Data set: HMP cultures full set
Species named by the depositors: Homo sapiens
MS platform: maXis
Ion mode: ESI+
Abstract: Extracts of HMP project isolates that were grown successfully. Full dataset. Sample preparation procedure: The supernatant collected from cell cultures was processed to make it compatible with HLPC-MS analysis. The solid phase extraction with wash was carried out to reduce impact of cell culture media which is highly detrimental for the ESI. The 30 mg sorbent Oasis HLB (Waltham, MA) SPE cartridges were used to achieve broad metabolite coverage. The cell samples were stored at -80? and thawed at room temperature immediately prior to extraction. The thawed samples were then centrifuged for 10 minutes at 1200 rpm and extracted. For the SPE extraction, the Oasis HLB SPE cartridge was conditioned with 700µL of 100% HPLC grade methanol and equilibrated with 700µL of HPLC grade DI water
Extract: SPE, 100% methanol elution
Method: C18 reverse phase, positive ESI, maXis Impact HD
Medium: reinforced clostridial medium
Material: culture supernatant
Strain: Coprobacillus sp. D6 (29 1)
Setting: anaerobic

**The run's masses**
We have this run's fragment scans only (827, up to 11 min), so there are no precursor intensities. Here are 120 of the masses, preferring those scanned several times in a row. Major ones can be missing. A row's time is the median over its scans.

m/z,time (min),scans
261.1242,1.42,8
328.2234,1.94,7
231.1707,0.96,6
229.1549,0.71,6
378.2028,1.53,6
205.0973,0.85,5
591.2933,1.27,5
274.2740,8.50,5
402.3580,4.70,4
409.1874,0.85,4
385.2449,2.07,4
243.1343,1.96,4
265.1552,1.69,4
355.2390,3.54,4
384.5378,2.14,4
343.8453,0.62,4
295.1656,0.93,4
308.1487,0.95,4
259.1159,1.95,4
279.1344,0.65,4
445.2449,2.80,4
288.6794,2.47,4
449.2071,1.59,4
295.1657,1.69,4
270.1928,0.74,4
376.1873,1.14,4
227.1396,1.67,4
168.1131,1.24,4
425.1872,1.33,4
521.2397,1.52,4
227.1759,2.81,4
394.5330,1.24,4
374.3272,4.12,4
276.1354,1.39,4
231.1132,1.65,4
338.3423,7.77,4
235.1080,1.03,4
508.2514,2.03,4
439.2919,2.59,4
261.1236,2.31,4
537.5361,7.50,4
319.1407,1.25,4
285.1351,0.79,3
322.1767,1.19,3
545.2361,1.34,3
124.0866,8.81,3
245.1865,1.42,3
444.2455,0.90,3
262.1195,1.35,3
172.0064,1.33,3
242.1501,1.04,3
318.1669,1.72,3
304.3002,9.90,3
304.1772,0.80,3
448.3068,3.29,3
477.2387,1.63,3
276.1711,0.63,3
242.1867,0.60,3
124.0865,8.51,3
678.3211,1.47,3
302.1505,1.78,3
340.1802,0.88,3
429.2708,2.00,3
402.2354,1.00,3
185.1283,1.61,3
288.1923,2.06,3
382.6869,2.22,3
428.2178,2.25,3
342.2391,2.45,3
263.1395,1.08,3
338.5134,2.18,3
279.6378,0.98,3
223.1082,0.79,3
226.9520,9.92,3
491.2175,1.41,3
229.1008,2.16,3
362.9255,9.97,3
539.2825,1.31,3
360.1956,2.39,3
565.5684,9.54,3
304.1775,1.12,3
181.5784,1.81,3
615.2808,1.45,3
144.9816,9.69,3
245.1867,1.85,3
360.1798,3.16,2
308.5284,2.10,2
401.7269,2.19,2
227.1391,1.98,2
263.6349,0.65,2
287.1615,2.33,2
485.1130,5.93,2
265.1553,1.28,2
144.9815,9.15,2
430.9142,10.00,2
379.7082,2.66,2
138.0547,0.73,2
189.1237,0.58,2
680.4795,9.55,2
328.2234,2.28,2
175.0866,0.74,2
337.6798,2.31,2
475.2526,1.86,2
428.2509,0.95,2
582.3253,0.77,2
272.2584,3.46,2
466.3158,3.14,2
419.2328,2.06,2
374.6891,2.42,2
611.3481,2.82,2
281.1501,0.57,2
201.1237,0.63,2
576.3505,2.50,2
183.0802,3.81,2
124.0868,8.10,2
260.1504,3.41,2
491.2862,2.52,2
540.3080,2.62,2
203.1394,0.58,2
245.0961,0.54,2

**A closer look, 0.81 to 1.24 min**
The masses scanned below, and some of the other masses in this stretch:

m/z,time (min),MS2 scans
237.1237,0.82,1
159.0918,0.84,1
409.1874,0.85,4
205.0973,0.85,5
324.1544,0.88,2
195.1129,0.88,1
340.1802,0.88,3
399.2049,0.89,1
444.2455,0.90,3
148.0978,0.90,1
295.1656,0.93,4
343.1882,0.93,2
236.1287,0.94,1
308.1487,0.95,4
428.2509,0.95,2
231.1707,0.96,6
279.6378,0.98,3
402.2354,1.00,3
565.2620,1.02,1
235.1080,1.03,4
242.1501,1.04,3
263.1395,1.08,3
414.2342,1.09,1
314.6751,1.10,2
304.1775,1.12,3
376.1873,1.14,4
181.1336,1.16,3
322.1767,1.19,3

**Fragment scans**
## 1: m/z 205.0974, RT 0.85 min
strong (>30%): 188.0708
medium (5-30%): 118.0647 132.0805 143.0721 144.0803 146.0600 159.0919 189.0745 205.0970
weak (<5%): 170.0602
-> [M+H]+, C11H12N2O2, C(N)(Cc1c[nH]c2ccccc12)C(=O)O, Tryptophan [level 2] The spectrum does not separate it from O=C(O)CNCc1c[nH]c2ccccc12. Belongs to Organoheterocyclic compounds / Indoles and derivatives.
Peak assignments:
118.0647 C8H8N+ (loss of C3H5NO2)
132.0805 C9H10N+ (loss of C2H3NO2)
144.0803 C10H10N+ (loss of CH3NO2)
146.0600 C9H8NO+ (loss of C2H5NO)
159.0919 C10H11N2+ (loss of CH2O2)
170.0602 C11H8NO+ (loss of H2O + NH3)
188.0708 C11H10NO2+ (loss of NH3)
205.0970 C11H13N2O2+ precursor

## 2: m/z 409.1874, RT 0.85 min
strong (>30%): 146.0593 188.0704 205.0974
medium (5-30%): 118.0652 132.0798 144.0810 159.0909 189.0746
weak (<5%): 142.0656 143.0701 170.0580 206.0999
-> Elutes with scan 1, and together they fit one molecule, C11H12N2O2, as [M+H]+ there and [2M+H]+ here. The ion is then C22H25N4O4+.
Peak assignments:
118.0652 C8H8N+
132.0798 C9H10N+
143.0701 C7H11O3+
144.0810 C10H10N+
146.0593 C9H8NO+
159.0909 C10H11N2+
188.0704 C11H10NO2+
205.0974 C11H13N2O2+

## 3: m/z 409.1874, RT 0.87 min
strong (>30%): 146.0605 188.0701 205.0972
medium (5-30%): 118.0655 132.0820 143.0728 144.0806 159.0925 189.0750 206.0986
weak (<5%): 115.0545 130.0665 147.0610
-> Comes out with scan 1, and the two masses fit one molecule, C11H12N2O2, as [M+H]+ there and [2M+H]+ here. The ion is then C22H25N4O4+.
Peak assignments:
118.0655 C8H8N+
144.0806 C10H10N+
146.0605 C9H8NO+
159.0925 C10H11N2+
188.0701 C11H10NO2+
205.0972 C11H13N2O2+

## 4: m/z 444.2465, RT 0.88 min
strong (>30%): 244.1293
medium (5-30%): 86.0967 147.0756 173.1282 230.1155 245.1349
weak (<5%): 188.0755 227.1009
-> Likely formula C19H33N5O7 ([M+H]+, ion C19H34N5O7+). (p = 0.95).
Peak assignments:
86.0967 C5H12N+
147.0756 C5H11N2O3+
173.1282 C8H17N2O2+
244.1293 C10H18N3O4+
Structure candidates for C19H33N5O7 [M+H]+, most likely first:
CCC(C)C(NC(=O)C(N)CO)C(=O)N1CCCC1C(=O)NC(CCC(N)=O)C(=O)O (in silico) (0.13)
CC(C)CC(NC(=O)C(N)CO)C(=O)N1CCCC1C(=O)NC(CCC(N)=O)C(=O)O (in silico) (0.06)
none of these (0.81)

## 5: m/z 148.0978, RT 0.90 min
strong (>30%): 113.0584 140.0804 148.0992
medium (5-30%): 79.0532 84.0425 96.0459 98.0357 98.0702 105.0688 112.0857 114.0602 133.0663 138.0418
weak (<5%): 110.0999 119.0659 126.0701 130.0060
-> Best ion formula, uncertain: C6H14NO3+. A better scan would help confirm this. Much of the strong signal is not assigned to this ion.

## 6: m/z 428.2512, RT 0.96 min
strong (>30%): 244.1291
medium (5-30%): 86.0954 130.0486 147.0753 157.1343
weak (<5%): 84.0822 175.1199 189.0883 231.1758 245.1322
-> Likely formula C19H33N5O6 ([M+H]+, ion C19H34N5O6+). (p = 0.95). Likely class: Polypeptides.
Peak assignments:
86.0954 C5H12N+
147.0753 C5H11N2O3+
157.1343 C8H17N2O+
244.1291 C10H18N3O4+ (loss of C9H16N2O2)
Structure candidates for C19H33N5O6 [M+H]+, most likely first:
CCC(C)C(NC(=O)C(C)N)C(=O)N1CCCC1C(=O)NC(CCC(N)=O)C(=O)O (in silico) (0.14)
CC(C)CC(NC(=O)C(C)N)C(=O)N1CCCC1C(=O)NC(CCC(N)=O)C(=O)O (in silico) (0.09)
none of these (0.77)

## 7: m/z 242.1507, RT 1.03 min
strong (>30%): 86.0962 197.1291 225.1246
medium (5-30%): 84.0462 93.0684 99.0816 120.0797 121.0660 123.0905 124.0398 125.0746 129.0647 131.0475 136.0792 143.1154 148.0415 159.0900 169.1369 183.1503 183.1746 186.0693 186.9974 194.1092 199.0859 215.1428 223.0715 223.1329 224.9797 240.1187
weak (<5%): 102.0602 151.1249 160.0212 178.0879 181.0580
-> Likely formula C11H19N3O3 ([M+H]+, ion C11H20N3O3+). (p = 0.90). Likely class: Carboxylic acids and derivatives.
Peak assignments:
86.0962 C5H12N+ (loss of C6H8N2O3)
93.0684 C7H9+ (loss of C4H11N3O3)
123.0905 C7H11N2+ (loss of C4H9NO3)
124.0398 C6H6NO2+ (loss of C5H14N2O)
129.0647 C5H9N2O2+ (loss of C6H11NO)
197.1291 C10H17N2O2+ (loss of CH3NO)
225.1246 C11H17N2O3+ (loss of NH3)
Structure candidates for C11H19N3O3 [M+H]+, most likely first:
CC(C)CC1NC(=O)C(CCC(N)=O)NC1=O (0.53)
none of these (0.47)

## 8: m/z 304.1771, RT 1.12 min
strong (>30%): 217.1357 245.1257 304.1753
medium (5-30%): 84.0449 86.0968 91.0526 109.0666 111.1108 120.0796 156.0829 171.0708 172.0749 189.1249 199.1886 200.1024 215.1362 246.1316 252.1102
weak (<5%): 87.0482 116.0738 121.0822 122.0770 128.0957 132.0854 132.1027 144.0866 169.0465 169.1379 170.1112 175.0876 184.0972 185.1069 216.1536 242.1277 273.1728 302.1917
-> Best ion formula, uncertain: C15H22N5O2+.

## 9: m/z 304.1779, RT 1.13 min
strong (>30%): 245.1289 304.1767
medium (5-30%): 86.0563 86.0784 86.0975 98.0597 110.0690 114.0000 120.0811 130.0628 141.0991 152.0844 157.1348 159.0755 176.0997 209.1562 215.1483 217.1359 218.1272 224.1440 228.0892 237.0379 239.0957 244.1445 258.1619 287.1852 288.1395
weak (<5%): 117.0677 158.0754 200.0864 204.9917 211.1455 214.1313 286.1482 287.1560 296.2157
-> Best ion formula, uncertain: C15H22N5O2+. (p = 0.58).
Peak assignments:
98.0597 C5H8NO+
215.1483 C9H19N4O2+ (loss of C6H3N)
218.1272 C12H16N3O+ (loss of C3H6N2O)
244.1445 C14H18N3O+ (loss of CH4N2O)
245.1289 C14H17N2O2+ (loss of CH5N3)
304.1767 C15H22N5O2+ precursor
Structure candidates for C15H21N5O2 [M+H]+, most likely first:
N=C(N)NCCCC1NC(=O)C(Cc2ccccc2)NC1=O (0.38)
none of these (0.62)

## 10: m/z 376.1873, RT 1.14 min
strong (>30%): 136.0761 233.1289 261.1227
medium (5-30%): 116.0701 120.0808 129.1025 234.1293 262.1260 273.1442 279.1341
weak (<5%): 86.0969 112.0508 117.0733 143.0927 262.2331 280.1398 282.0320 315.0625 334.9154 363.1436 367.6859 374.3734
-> [M+H]+ of C19H25N3O5; probably Pro-Tyr-Pro, O=C(NC(Cc1ccc(O)cc1)C(=O)N1CCCC1C(=O)O)C1CCCN1 or a near isomer. (p = 0.71).
Peak assignments:
86.0969 C5H12N+
112.0508 C4H6N3O+
116.0701 C5H10NO2+
129.1025 C6H13N2O+
136.0761 C8H10NO+
233.1289 C13H17N2O2+ (loss of C6H9NO3)
261.1227 C14H17N2O3+ (loss of C5H9NO2)
273.1442 C12H21N2O5+ (loss of C7H5N)
279.1341 C14H19N2O4+ (loss of C5H7NO)

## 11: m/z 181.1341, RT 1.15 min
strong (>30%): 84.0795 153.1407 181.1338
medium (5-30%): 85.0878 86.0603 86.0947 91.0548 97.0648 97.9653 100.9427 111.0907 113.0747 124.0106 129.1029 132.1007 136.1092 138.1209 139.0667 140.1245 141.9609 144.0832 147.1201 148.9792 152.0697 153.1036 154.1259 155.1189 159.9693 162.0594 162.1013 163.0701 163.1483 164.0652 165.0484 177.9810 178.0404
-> Best ion formula, uncertain: C10H17N2O+.

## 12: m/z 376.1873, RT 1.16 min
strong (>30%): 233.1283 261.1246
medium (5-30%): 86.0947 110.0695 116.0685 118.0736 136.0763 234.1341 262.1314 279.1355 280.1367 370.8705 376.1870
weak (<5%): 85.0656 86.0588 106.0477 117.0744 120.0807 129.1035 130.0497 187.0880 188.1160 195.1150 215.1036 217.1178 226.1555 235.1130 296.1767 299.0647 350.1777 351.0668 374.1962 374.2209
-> [M+H]+ of C19H25N3O5; probably Pro-Tyr-Pro, O=C(NC(Cc1ccc(O)cc1)C(=O)N1CCCC1C(=O)O)C1CCCN1 or a near isomer. (p = 0.71).
Peak assignments:
86.0588 C4H8NO+
130.0497 C5H8NO3+
136.0763 C8H10NO+
217.1178 C9H17N2O4+ (loss of C10H9NO)
233.1283 C13H17N2O2+ (loss of C6H9NO3)
261.1246 C14H17N2O3+ (loss of C5H9NO2)
262.1314 C17H16N3+
279.1355 C17H17N3O+•
376.1870 C19H26N3O5+ precursor

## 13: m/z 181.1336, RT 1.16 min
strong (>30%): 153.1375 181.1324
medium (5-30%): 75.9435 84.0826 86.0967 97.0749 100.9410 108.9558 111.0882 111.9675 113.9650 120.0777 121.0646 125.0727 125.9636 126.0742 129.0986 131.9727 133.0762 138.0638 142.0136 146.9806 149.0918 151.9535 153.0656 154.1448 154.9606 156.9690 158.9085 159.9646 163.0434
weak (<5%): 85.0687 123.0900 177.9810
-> Likely formula C10H16N2O ([M+H]+, ion C10H17N2O+). (p = 0.93).
Peak assignments:
86.0967 C5H12N+ (loss of C5H5NO)
97.0749 C5H9N2+ (loss of C5H8O)
121.0646 C8H9O+ (loss of C2H8N2)
133.0762 C8H9N2+
153.1375 C9H17N2+ (loss of CO)
181.1324 C10H17N2O+ precursor

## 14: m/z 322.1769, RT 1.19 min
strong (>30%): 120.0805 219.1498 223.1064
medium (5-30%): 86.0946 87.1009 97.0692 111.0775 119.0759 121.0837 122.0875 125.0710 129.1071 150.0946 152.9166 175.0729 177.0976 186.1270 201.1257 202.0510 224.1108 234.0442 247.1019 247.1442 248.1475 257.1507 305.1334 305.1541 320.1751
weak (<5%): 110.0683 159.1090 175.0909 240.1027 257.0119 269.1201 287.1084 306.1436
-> [M+H]+ of C16H23N3O4; probably Val-Phe-Gly, CC(C)C(N)C(=O)NC(Cc1ccccc1)C(=O)NCC(=O)O or a near isomer. (p = 0.74). Likely class: Polypeptides.
Peak assignments:
125.0710 C6H9N2O+ (loss of C10H15NO3)
186.1270 C13H16N+ (loss of C3H8N2O4)
219.1498 C13H19N2O+ (loss of C3H5NO3)
223.1064 C11H15N2O3+ (loss of C5H9NO)
240.1027 C15H14NO2+
247.1442 C14H19N2O2+ (loss of C2H5NO2)
257.1507 C12H21N2O4+ (loss of C4H3N)
306.1436 C15H20N3O4+ (loss of CH4)

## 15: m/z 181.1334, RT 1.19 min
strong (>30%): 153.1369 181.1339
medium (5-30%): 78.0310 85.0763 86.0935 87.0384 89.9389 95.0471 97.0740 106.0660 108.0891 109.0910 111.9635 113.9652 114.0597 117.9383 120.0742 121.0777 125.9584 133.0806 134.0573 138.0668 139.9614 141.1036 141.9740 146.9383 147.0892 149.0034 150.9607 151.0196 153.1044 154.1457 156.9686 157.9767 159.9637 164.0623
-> Likely formula C10H16N2O ([M+H]+, ion C10H17N2O+).

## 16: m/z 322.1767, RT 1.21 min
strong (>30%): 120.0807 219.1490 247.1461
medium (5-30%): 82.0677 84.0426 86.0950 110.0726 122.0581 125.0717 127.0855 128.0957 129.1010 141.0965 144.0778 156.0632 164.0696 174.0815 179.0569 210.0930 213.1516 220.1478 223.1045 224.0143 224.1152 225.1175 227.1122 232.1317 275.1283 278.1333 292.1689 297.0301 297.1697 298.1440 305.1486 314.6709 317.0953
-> Likely formula C16H23N3O4 ([M+H]+, ion C16H24N3O4+). (p = 0.84).
Peak assignments:
86.0950 C5H12N+
125.0717 C6H9N2O+ (loss of C10H15NO3)
127.0855 C6H11N2O+ (loss of C10H13NO3)
129.1010 C6H13N2O+ (loss of C10H11NO3)
164.0696 C9H10NO2+ (loss of C7H14N2O2)
219.1490 C13H19N2O+ (loss of C3H5NO3)
224.1152 C11H16N2O3+•
232.1317 C14H18NO2+ (loss of C2H6N2O2)
305.1486 C16H21N2O4+ (loss of NH3)
Structure candidates for C16H23N3O4 [M+H]+, most likely first:
Phe-Val-Gly, CC(C)C(NC(=O)C(N)Cc1ccccc1)C(=O)NCC(=O)O (0.08)
Val-Phe-Gly, CC(C)C(N)C(=O)NC(Cc1ccccc1)C(=O)NCC(=O)O (0.07)
CCCC(N)C(=O)NC(Cc1ccccc1)C(=O)NCC(=O)O (in silico) (0.03)
none of these (0.82)

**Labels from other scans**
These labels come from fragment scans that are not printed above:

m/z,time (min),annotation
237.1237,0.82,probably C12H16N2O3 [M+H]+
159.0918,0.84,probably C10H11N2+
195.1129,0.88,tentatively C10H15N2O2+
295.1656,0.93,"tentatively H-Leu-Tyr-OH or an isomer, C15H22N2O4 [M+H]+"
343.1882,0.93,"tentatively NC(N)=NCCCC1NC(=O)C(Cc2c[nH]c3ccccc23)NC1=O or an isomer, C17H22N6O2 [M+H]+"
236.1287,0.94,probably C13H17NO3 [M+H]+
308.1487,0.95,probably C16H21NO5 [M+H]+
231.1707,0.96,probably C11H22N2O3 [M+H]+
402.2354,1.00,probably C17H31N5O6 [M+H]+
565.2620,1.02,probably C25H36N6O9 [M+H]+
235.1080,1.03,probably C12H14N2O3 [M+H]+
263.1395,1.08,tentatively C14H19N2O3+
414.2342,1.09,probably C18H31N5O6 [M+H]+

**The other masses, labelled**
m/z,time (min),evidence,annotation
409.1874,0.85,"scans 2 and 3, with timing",probably [2M+H]+ of the molecule that gives 205.0973 (putatively Tryptophan or an isomer)
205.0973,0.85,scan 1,"putatively Tryptophan or an isomer, C11H12N2O2 [M+H]+"
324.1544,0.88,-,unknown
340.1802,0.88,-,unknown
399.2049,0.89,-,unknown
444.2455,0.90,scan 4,probably C19H33N5O7 [M+H]+
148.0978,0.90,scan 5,tentatively C6H14NO3+ (the spectrum may be mixed)
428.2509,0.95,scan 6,probably C19H33N5O6 [M+H]+
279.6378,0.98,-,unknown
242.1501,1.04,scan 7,probably C11H19N3O3 [M+H]+
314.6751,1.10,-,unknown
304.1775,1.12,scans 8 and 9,tentatively C15H22N5O2+
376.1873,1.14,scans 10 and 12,"likely Pro-Tyr-Pro or an isomer, C19H25N3O5 [M+H]+"
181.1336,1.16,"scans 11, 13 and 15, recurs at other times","probably C10H16N2O [M+H]+ (perhaps background, or a peak's tail)"
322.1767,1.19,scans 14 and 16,"likely Val-Phe-Gly or an isomer, C16H23N3O4 [M+H]+"

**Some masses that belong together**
- At 0.85 min, 2 masses probably come from one molecule, putatively Tryptophan or an isomer (C11H12N2O2): 205.0973 [M+H]+ and 409.1874 [2M+H]+.